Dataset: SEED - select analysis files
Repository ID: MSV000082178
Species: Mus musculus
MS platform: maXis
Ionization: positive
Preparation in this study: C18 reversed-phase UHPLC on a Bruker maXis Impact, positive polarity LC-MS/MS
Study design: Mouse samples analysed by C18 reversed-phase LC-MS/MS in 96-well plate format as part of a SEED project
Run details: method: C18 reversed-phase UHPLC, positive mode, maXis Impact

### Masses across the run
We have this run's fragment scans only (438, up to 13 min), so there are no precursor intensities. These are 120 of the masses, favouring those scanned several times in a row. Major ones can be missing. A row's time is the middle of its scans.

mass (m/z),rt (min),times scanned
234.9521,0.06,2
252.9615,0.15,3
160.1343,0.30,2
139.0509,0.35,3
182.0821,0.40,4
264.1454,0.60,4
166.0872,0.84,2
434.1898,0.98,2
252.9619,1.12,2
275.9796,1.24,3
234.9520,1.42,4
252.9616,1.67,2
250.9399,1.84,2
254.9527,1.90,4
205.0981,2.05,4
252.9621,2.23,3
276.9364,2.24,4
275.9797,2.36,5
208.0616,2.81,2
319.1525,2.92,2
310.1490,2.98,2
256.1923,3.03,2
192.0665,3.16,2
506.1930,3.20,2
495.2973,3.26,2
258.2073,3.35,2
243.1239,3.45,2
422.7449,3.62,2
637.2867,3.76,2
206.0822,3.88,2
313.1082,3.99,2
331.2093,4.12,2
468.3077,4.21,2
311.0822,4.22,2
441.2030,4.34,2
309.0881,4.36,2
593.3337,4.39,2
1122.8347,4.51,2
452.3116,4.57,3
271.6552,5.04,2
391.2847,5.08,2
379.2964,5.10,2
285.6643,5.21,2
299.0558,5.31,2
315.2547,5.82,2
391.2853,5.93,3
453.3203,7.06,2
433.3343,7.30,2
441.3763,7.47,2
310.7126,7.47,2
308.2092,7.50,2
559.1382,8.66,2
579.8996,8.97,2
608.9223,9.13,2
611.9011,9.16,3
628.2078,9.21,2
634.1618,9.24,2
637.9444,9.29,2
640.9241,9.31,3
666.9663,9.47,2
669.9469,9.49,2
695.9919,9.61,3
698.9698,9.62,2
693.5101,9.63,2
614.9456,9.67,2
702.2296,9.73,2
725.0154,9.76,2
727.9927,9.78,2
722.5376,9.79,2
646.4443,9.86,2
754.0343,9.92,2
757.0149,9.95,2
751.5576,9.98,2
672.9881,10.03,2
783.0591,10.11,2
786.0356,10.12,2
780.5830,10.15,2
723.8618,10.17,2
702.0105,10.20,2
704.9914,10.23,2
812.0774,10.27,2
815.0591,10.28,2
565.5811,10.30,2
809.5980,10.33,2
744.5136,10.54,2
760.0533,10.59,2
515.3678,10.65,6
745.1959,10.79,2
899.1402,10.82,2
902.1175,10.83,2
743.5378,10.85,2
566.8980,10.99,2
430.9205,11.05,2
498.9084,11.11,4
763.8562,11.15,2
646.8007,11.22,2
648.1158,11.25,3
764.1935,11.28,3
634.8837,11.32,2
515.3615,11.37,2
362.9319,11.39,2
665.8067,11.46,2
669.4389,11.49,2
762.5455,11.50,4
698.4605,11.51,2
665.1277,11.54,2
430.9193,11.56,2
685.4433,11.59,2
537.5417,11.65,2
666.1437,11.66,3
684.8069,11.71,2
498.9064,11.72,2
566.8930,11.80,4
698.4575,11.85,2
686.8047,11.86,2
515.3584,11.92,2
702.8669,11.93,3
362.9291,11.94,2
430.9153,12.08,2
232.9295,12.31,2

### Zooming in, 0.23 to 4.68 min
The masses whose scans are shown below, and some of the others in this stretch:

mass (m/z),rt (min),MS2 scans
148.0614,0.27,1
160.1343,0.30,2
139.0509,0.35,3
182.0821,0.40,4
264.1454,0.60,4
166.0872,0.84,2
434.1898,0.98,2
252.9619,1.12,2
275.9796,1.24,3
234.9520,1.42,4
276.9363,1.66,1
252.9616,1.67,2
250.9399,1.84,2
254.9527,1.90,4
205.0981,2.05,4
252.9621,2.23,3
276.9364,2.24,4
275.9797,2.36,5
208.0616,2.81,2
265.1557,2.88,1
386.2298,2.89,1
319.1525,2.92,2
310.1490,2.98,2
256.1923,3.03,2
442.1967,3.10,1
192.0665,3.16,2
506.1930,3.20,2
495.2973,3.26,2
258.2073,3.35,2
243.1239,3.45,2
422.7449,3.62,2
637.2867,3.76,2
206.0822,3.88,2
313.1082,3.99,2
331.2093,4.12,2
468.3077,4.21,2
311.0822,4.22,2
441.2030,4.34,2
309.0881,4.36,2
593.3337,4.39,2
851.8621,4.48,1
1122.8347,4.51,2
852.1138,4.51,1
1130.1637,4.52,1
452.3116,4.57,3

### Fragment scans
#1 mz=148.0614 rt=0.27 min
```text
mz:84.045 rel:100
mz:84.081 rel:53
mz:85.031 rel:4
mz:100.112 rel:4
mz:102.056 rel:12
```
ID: glutamic acid, NC(CCC(=O)O)C(=O)O; C5H9NO4, [M+H]+. No standard was run. Estimated probability 0.98. Likely class: Carboxylic acids and derivatives.
Fragment ions: 102.056 C4H8NO2+ (CH2O2 lost); 84.045 C4H6NO+ (CH2O2 + H2O lost)
Candidates for C5H9NO4 [M+H]+, with the chance of each: glutamic acid, NC(CCC(=O)O)C(=O)O 98%; something else 2%

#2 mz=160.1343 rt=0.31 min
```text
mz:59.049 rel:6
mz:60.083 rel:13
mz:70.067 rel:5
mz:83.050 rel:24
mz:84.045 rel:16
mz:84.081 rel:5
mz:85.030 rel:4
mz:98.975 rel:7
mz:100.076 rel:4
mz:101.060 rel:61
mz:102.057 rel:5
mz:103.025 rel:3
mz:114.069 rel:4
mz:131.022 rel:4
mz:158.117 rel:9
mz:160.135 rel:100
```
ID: Ion formula C8H18NO2+; adduct and structure open. Estimated probability 1.00.
Fragment ions: 160.135 C8H18NO2+ (precursor); 102.057 C4H8NO2+ (C4H10 lost); 101.060 C5H9O2+ (C3H9N lost); 100.076 C5H10NO+ (C3H8O lost); 84.081 C5H10N+ (C3H8O2 lost); 84.045 C4H6NO+; 83.050 C5H7O+; 70.067 C4H8N+ (C4H10O2 lost); 59.049 C3H7O+

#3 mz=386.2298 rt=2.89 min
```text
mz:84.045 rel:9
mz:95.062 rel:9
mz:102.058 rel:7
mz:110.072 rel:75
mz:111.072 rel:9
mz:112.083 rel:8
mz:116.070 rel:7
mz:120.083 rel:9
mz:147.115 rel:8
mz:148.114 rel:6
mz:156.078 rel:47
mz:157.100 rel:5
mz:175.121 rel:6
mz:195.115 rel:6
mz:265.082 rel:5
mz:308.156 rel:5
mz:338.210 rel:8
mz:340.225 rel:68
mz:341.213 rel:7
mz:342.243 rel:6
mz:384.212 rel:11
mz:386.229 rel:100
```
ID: Ion formula probably C18H32N3O6+. Estimated probability 0.62. Likely class: Carboxylic acids and derivatives.
Fragment ions: 386.229 C18H32N3O6+ (precursor); 342.243 C17H32N3O4+ (CO2 lost); 340.225 C17H30N3O4+ (CH2O2 lost); 338.210 C17H28N3O4+ (CH4O2 lost); 195.115 C10H15N2O2+; 156.078 C6H10N3O2+; 110.072 C5H8N3+; 95.062 C5H7N2+; 84.045 C4H6NO+

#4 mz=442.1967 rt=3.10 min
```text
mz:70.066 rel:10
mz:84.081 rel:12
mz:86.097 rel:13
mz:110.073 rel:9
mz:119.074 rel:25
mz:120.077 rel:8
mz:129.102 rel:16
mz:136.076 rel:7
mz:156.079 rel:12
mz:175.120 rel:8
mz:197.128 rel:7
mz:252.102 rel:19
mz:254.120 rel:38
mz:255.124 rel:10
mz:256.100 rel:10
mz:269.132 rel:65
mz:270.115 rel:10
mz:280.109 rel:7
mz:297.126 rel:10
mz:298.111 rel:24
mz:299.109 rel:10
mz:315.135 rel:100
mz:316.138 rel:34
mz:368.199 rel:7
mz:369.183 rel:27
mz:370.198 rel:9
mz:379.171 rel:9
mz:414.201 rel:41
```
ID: C23H28N3O6+; most likely C23H27N3O6 as [M+H]+. No structure assigned. Estimated probability 0.94. Likely class: Carboxylic acids and derivatives.
Fragment ions: 369.183 C21H25N2O4+ (C2H3NO2 lost); 368.199 C21H26N3O3+ (C2H2O3 lost); 315.135 C17H19N2O4+; 299.109 C21H15O2+; 298.111 C17H16NO4+; 297.126 C17H17N2O3+; 280.109 C16H14N3O2+; 270.115 C16H16NO3+; 256.100 C15H14NO3+; 254.120 C16H16NO2+; 252.102 C16H14NO2+; 197.128 C10H17N2O2+; 136.076 C8H10NO+; 129.102 C6H13N2O+; 86.097 C5H12N+; 84.081 C5H10N+; 70.066 C4H8N+
Candidates for C23H27N3O6 [M+H]+, with the chance of each: CC(C)C1NC(=O)C(N)Cc2ccc(O)c(c2)Oc2ccc(cc2)CC(C(=O)O)NC1=O (in silico) 17%; something else 83%

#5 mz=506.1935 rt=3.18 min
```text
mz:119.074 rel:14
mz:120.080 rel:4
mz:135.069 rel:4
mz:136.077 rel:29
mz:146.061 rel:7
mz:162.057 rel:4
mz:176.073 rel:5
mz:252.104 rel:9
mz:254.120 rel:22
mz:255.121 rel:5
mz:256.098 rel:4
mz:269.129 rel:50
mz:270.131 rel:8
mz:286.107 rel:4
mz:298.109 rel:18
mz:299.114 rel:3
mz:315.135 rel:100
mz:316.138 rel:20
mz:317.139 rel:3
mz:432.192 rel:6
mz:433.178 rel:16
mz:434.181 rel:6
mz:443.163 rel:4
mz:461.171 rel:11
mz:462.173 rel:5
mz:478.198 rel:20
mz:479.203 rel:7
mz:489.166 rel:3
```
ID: C27H28N3O7+; most likely C27H27N3O7 as [M+H]+. No structure assigned. Estimated probability 0.99. Likely class: Carboxylic acids and derivatives.
Fragment ions: 478.198 C26H28N3O6+ (CO lost); 461.171 C26H25N2O6+ (CH3NO lost); 433.178 C25H25N2O5+ (C2H3NO2 lost); 432.192 C25H26N3O4+ (C2H2O3 lost); 315.135 C17H19N2O4+; 298.109 C17H16NO4+; 269.129 C16H17N2O2+; 256.098 C15H14NO3+; 254.120 C16H16NO2+; 252.104 C16H14NO2+; 176.073 C10H10NO2+; 162.057 C9H8NO2+; 146.061 C9H8NO+; 136.077 C8H10NO+; 120.080 C8H10N+
Candidates for C27H27N3O7 [M+H]+, with the chance of each: NC1Cc2ccc(O)c(c2)Oc2ccc(cc2)CC(C(=O)O)NC(=O)C(Cc2ccc(O)cc2)NC1=O (in silico) 14%; NC1Cc2ccc(cc2)Oc2cc(ccc2O)CC(C(=O)O)N=C(O)C(Cc2ccc(O)cc2)N=C1O (in silico) 3%; something else 83%

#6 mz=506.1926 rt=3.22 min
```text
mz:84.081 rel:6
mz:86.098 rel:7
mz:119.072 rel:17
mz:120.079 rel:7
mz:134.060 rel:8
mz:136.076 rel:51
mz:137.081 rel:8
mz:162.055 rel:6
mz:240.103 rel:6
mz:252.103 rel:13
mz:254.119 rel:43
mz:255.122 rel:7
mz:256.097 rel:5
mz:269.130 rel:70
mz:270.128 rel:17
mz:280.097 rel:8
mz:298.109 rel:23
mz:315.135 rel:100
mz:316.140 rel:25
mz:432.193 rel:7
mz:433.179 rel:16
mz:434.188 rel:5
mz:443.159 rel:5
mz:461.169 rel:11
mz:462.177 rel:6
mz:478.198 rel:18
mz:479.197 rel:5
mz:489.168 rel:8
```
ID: C27H28N3O7+; most likely C27H27N3O7 as [M+H]+. No structure assigned. Estimated probability 0.98. Likely class: Carboxylic acids and derivatives.
Fragment ions: 489.168 C27H25N2O7+ (NH3 lost); 478.198 C26H28N3O6+ (CO lost); 443.159 C26H23N2O5+ (CH5NO2 lost); 433.179 C25H25N2O5+ (C2H3NO2 lost); 432.193 C25H26N3O4+ (C2H2O3 lost); 315.135 C17H19N2O4+; 298.109 C17H16NO4+; 280.097 C17H14NO3+; 270.128 C20H16N+; 269.130 C16H17N2O2+; 256.097 C15H14NO3+; 254.119 C16H16NO2+; 252.103 C16H14NO2+; 240.103 C15H14NO2+; 162.055 C9H8NO2+; 136.076 C8H10NO+; 134.060 C8H8NO+; 86.098 C5H12N+; 84.081 C5H10N+
Candidates for C27H27N3O7 [M+H]+, with the chance of each: NC1Cc2ccc(O)c(c2)Oc2ccc(cc2)CC(C(=O)O)NC(=O)C(Cc2ccc(O)cc2)NC1=O (in silico) 14%; NC1Cc2ccc(cc2)Oc2cc(ccc2O)CC(C(=O)O)N=C(O)C(Cc2ccc(O)cc2)N=C1O (in silico) 3%; something else 83%

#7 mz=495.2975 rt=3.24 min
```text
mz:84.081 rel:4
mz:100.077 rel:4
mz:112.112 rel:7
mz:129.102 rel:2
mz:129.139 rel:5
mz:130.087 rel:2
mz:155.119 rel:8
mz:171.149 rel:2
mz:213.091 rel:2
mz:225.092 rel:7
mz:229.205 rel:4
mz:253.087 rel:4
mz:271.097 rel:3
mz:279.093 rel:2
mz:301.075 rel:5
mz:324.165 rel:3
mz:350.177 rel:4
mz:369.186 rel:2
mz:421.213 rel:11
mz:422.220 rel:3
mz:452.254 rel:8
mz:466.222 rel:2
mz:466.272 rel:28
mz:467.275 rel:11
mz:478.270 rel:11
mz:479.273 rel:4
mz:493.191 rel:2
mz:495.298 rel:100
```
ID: C28H39N4O4+; most likely C28H38N4O4 as [M+H]+. No structure assigned. Estimated probability 0.93.
Fragment ions: 495.298 C28H39N4O4+ (precursor); 478.270 C28H36N3O4+ (NH3 lost); 466.272 C27H36N3O4+ (CH3N lost); 452.254 C26H34N3O4+ (C2H5N lost); 421.213 C25H29N2O4+ (C3H10N2 lost); 350.177 C22H24NO3+; 253.087 C16H13O3+; 225.092 C15H13O2+; 171.149 C9H19N2O+; 155.119 C8H15N2O+; 130.087 C6H12NO2+; 129.139 C7H17N2+; 129.102 C6H13N2O+; 112.112 C7H14N+; 100.077 C5H10NO+; 84.081 C5H10N+
Candidates for C28H38N4O4 [M+H]+, with the chance of each: O=C1CC2NCCCNCCCCN(CCCN1)C(=O)CCc1ccc(O)c(c1)Oc1ccc2cc1 (in silico) 14%; O=C1CC2NCCCNCCCCN(CCCN1)C(=O)C(Cc1ccc(O)cc1)c1cc2ccc1O (in silico) 3%; something else 83%

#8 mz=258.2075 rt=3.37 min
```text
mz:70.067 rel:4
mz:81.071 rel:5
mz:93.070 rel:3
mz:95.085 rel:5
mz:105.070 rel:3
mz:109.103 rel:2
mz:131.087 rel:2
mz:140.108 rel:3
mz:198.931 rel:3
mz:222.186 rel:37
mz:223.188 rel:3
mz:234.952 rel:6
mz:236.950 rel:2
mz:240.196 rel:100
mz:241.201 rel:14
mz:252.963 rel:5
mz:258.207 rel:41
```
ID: C14H28NO3+; most likely C14H27NO3 as [M+H]+. No structure assigned. Estimated probability 0.93.
Fragment ions: 258.207 C14H28NO3+ (precursor); 240.196 C14H26NO2+ (H2O lost); 222.186 C14H24NO+ (2 H2O lost); 95.085 C7H11+; 81.071 C6H9+
Candidates for C14H27NO3 [M+H]+, with the chance of each: CC1NC(CCCCCCCC(=O)O)CCC1O 21%; something else 79%

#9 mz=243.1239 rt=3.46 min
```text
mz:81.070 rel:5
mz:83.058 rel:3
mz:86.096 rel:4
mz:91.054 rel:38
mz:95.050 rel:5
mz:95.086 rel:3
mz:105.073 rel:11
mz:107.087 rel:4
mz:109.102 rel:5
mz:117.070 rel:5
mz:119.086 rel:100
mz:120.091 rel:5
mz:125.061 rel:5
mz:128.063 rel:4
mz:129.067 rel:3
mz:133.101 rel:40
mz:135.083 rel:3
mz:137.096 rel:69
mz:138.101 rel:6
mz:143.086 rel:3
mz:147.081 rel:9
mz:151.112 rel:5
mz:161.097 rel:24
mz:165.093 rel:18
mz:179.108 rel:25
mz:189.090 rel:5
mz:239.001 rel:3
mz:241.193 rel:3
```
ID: C12H19O5+; most likely C12H18O5 as [M+H]+. No structure assigned. Estimated probability 0.97.
Fragment ions: 179.108 C11H15O2+ (CH2O2 + H2O lost); 165.093 C10H13O2+ (C2H6O3 lost); 161.097 C11H13O+; 151.112 C10H15O+ (C2H4O4 lost); 147.081 C10H11O+; 137.096 C9H13O+; 133.101 C10H13+; 125.061 C7H9O2+; 119.086 C9H11+; 117.070 C9H9+; 109.102 C8H13+; 107.087 C8H11+; 95.050 C6H7O+; 91.054 C7H7+; 81.070 C6H9+

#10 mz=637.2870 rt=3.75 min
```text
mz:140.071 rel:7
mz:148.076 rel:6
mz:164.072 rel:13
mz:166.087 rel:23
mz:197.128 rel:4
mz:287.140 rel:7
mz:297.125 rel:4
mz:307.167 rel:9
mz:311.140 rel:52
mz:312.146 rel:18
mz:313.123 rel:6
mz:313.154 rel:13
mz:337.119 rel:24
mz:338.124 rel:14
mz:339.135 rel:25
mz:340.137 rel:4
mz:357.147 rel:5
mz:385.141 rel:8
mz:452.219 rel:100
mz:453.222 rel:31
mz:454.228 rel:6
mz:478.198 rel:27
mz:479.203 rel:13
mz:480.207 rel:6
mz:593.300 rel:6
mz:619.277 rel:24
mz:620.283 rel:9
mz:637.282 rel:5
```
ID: C33H41N4O9+; most likely C33H40N4O9 as [M+H]+. No structure assigned. Estimated probability 0.94.
Fragment ions: 619.277 C33H39N4O8+ (H2O lost); 593.300 C32H41N4O7+ (CO2 lost); 478.198 C26H28N3O6+; 452.219 C25H30N3O5+; 357.147 C19H21N2O5+; 339.135 C19H19N2O4+; 338.124 C16H20NO7+; 337.119 C19H17N2O4+; 311.140 C18H19N2O3+; 307.167 C16H23N2O4+; 297.125 C17H17N2O3+; 287.140 C16H19N2O3+; 197.128 C10H17N2O2+; 166.087 C9H12NO2+; 164.072 C9H10NO2+; 148.076 C9H10NO+; 140.071 C7H10NO2+
Candidates for C33H40N4O9 [M+H]+, with the chance of each: CC1=C(CCC(=O)O)C(=Cc2[nH]c(CC3NC(=O)C(C(O)CO)=C3C)c(C)c2CCC(=O)O)N=C1C=C1NC(=O)C(C)=C1CCO (in silico) 6%; Cc1c(C=O)[nH]c(Cc2[nH]c3c(c2C)C(=O)C(C(=O)O)C3c2[nH]c(CC3NC(=O)C(CO)C3C)c(C)c2CCC(=O)O)c1CCO (in silico) 4%; something else 90%

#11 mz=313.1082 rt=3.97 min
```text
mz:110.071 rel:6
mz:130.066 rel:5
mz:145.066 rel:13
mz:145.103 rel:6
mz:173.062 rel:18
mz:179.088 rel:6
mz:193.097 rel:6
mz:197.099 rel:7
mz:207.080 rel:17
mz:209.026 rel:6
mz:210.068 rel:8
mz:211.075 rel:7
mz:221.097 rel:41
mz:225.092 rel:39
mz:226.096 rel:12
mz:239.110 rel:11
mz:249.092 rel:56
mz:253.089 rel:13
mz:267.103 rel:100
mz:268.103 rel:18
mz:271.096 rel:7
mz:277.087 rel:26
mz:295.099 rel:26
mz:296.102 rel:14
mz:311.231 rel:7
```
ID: C18H17O5+; most likely C18H16O5 as [M+H]+. No structure assigned. Estimated probability 0.88.
Fragment ions: 295.099 C18H15O4+ (H2O lost); 277.087 C18H13O3+ (2 H2O lost); 271.096 C16H15O4+ (C2H2O lost); 267.103 C17H15O3+ (CH2O2 lost); 253.089 C16H13O3+ (C2H4O2 lost); 249.092 C17H13O2+ (CH2O2 + H2O lost); 239.110 C16H15O2+ (C2H2O3 lost); 225.092 C15H13O2+ (C3H4O3 lost); 221.097 C16H13O+ (C2H4O4 lost); 211.075 C14H11O2+; 207.080 C15H11O+; 197.099 C14H13O+; 179.088 C14H11+; 173.062 C11H9O2+; 145.066 C10H9O+

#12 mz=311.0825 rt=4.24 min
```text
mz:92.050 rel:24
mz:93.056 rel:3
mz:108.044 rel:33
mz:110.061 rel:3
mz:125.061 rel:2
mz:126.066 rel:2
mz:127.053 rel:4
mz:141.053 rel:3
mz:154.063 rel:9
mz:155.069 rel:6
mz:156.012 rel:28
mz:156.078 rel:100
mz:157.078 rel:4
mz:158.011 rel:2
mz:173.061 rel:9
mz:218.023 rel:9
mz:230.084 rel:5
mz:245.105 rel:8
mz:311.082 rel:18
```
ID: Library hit: Sulfadimethoxine; C12H14N4O4S; [M+H]+; COc1cc(NS(=O)(=O)c2ccc(N)cc2)nc(OC)n1. Ambiguous: Sulfadoxine (COc1ncnc(NS(=O)(=O)c2ccc(N)cc2)c1OC) fits too. (Benzenoids / Benzene and substituted derivatives).
Fragment ions: 311.082 C12H15N4O4S+ (precursor); 245.105 C12H13N4O2+ (H2O2S lost); 218.023 C6H8N3O4S+ (C6H7N lost); 156.078 C6H10N3O2+; 156.012 C6H6NO2S+; 126.066 C5H8N3O+; 125.061 C7H9O2+; 110.061 C6H8NO+; 108.044 C6H6NO+; 92.050 C6H6N+

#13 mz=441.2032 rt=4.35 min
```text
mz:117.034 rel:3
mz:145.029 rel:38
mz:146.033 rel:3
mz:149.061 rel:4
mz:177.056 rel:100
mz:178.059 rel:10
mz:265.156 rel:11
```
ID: Level 2: Diferuloyl putrescine | C24H28N2O6 | [M+H]+ | COc1cc(C=CC(=O)NCCCCNC(=O)C=Cc2ccc(O)c(OC)c2)ccc1O. (Benzenoids / Phenols).
Fragment ions: 265.156 C14H21N2O3+; 177.056 C10H9O3+ feruloyl acylium; 149.061 C9H9O2+; 145.029 C9H5O2+; 117.034 C8H5O+

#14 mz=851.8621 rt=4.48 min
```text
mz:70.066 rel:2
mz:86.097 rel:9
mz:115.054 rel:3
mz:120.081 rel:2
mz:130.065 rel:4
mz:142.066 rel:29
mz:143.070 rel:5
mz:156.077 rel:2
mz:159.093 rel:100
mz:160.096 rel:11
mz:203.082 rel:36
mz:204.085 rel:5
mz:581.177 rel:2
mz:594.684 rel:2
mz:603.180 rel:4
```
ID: By mass alone: 142.066 C10H8N+, 86.097 C5H12N+. No confident formula. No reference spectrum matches.

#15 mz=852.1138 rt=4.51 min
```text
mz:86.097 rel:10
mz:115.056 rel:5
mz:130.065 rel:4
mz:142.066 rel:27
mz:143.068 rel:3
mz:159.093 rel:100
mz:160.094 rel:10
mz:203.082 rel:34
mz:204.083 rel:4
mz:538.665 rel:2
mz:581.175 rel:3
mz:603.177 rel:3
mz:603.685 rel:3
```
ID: By mass alone: 142.066 C10H8N+, 86.097 C5H12N+. No confident formula. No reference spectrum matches.

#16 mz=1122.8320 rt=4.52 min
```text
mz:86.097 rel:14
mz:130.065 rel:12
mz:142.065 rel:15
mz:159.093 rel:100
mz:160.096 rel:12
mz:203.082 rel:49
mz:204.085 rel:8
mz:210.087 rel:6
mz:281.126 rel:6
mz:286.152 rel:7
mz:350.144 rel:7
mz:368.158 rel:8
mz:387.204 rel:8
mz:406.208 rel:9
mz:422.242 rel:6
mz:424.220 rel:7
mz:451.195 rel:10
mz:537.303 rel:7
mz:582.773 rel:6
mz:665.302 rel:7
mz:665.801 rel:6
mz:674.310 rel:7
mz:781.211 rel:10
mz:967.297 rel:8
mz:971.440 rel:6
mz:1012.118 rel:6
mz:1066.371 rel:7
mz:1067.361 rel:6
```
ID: By mass alone: 86.097 C5H12N+. No confident formula. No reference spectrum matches.

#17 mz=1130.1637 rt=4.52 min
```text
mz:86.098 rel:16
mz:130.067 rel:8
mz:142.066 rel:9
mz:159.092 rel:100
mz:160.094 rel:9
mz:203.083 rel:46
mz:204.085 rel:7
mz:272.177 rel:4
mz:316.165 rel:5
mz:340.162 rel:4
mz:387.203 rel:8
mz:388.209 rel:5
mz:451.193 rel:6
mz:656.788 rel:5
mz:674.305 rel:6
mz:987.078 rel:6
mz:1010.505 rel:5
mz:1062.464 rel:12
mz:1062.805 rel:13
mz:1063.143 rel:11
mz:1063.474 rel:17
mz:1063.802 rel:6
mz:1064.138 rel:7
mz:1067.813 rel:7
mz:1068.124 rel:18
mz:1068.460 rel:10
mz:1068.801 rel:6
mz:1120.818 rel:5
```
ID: By mass alone: 159.092 C10H11N2+, 142.066 C10H8N+, 130.067 C9H8N+, 86.098 C5H12N+. Commonly read as 159.092 (tryptophan immonium), though other structures fit. No confident formula. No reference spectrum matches.

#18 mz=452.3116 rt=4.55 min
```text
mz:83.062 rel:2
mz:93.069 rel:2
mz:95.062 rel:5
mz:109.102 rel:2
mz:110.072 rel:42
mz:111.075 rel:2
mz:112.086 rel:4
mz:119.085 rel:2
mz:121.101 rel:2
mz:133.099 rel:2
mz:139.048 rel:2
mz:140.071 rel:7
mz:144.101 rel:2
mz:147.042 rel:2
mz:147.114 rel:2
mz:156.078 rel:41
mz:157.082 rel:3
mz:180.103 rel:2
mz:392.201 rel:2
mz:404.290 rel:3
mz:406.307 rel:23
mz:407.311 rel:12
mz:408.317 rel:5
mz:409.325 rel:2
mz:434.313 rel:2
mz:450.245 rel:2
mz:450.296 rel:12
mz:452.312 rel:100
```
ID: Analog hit: *NC(Cc1ncc[nH]1)C(=O)O with * = one 18:2 acyl chain | [M+H]+ | delta +34.0055 | +H2O2. That gives C24H41N3O5 ([M+H]+). The scaffold is a hypothesis.
Fragment ions: 452.312 C24H42N3O5+ (precursor); 406.307 C23H40N3O3+ (CH2O2 lost); 156.078 C6H10N3O2+; 112.086 C5H10N3+; 110.072 C5H8N3+; 95.062 C5H7N2+; 83.062 C4H7N2+

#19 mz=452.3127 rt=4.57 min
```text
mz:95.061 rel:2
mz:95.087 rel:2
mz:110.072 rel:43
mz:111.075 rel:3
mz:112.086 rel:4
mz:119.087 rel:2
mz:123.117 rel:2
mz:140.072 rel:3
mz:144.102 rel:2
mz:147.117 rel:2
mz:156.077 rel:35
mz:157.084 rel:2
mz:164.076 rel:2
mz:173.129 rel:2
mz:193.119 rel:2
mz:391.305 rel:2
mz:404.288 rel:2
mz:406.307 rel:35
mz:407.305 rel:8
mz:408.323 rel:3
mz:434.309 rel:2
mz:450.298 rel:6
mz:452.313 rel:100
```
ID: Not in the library, but it fragments like FA 18:2 amide of histidine offset by +34.0055 = +H2O2. Formula C24H41N3O5, [M+H]+. Probably two hydroxyls across a double bond; the site is not known. The link is tentative.
Fragment ions: 452.313 C24H42N3O5+ (precursor); 406.307 C23H40N3O3+ (CH2O2 lost); 156.077 C6H10N3O2+; 119.087 C9H11+; 110.072 C5H8N3+; 95.087 C7H11+; 95.061 C5H7N2+

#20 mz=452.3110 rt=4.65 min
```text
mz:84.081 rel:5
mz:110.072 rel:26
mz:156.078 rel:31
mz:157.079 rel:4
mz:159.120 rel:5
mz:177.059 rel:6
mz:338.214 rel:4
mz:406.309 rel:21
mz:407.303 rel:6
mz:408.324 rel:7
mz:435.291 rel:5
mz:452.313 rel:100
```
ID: C24H42N3O5+; most likely C24H41N3O5 as [M+H]+. No structure assigned. Estimated probability 0.91. Likely class: Carboxylic acids and derivatives.
Fragment ions: 452.313 C24H42N3O5+ (precursor); 435.291 C24H39N2O5+ (NH3 lost); 408.324 C23H42N3O3+ (CO2 lost); 406.309 C23H40N3O3+ (CH2O2 lost); 338.214 C22H28NO2+; 156.078 C6H10N3O2+; 110.072 C5H8N3+; 84.081 C5H10N+
Candidates for C24H41N3O5 [M+H]+, with the chance of each: O=C(O)CCCCCCCCCCCCCCCCC(=O)NC(Cc1cnc[nH]1)C(=O)O (in silico) 12%; O=C(CCCCCCCC1OC1CCCCCCCCO)NC(Cc1cnc[nH]1)C(=O)O (in silico) 4%; something else 84%

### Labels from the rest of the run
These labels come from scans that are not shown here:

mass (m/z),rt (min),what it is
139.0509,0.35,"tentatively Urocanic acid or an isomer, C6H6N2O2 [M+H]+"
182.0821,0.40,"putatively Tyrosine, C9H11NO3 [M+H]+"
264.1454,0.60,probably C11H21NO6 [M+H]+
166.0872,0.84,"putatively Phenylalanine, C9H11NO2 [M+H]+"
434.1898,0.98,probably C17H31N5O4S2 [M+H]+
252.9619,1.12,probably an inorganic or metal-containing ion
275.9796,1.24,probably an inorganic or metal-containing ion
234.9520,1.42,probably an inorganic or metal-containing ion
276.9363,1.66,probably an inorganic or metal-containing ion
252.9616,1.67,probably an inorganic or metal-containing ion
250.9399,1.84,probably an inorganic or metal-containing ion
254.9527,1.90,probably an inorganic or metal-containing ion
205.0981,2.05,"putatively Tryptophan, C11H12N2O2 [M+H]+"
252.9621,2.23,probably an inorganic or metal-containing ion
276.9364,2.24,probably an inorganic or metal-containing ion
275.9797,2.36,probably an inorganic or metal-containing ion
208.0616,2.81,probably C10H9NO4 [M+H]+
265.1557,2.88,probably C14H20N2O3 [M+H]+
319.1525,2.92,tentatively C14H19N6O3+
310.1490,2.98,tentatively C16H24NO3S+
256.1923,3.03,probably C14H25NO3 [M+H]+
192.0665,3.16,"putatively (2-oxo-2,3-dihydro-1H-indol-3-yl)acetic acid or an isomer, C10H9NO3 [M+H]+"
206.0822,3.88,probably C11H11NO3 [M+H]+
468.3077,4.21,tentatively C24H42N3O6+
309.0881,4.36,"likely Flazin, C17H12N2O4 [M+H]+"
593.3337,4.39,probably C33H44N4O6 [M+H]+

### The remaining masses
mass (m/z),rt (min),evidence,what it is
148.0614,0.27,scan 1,"glutamic acid, C5H9NO4 [M+H]+"
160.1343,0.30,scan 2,C8H18NO2+
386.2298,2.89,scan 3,tentatively C18H32N3O6+
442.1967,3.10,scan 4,probably C23H27N3O6 [M+H]+
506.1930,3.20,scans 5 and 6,probably C27H27N3O7 [M+H]+
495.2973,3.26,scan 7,probably C28H38N4O4 [M+H]+
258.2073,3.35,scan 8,probably C14H27NO3 [M+H]+
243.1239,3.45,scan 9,probably C12H18O5 [M+H]+
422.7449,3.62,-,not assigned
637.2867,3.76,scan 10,probably C33H40N4O9 [M+H]+
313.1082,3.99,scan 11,probably C18H16O5 [M+H]+
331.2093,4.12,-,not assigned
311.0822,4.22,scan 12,"putatively Sulfadimethoxine or an isomer, C12H14N4O4S [M+H]+, often an added standard"
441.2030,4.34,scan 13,"putatively Diferuloyl putrescine, C24H28N2O6 [M+H]+"
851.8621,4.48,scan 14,not assigned
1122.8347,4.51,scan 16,not assigned
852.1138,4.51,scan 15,not assigned
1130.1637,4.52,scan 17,not assigned
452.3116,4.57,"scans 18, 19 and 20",probably C24H41N3O5 [M+H]+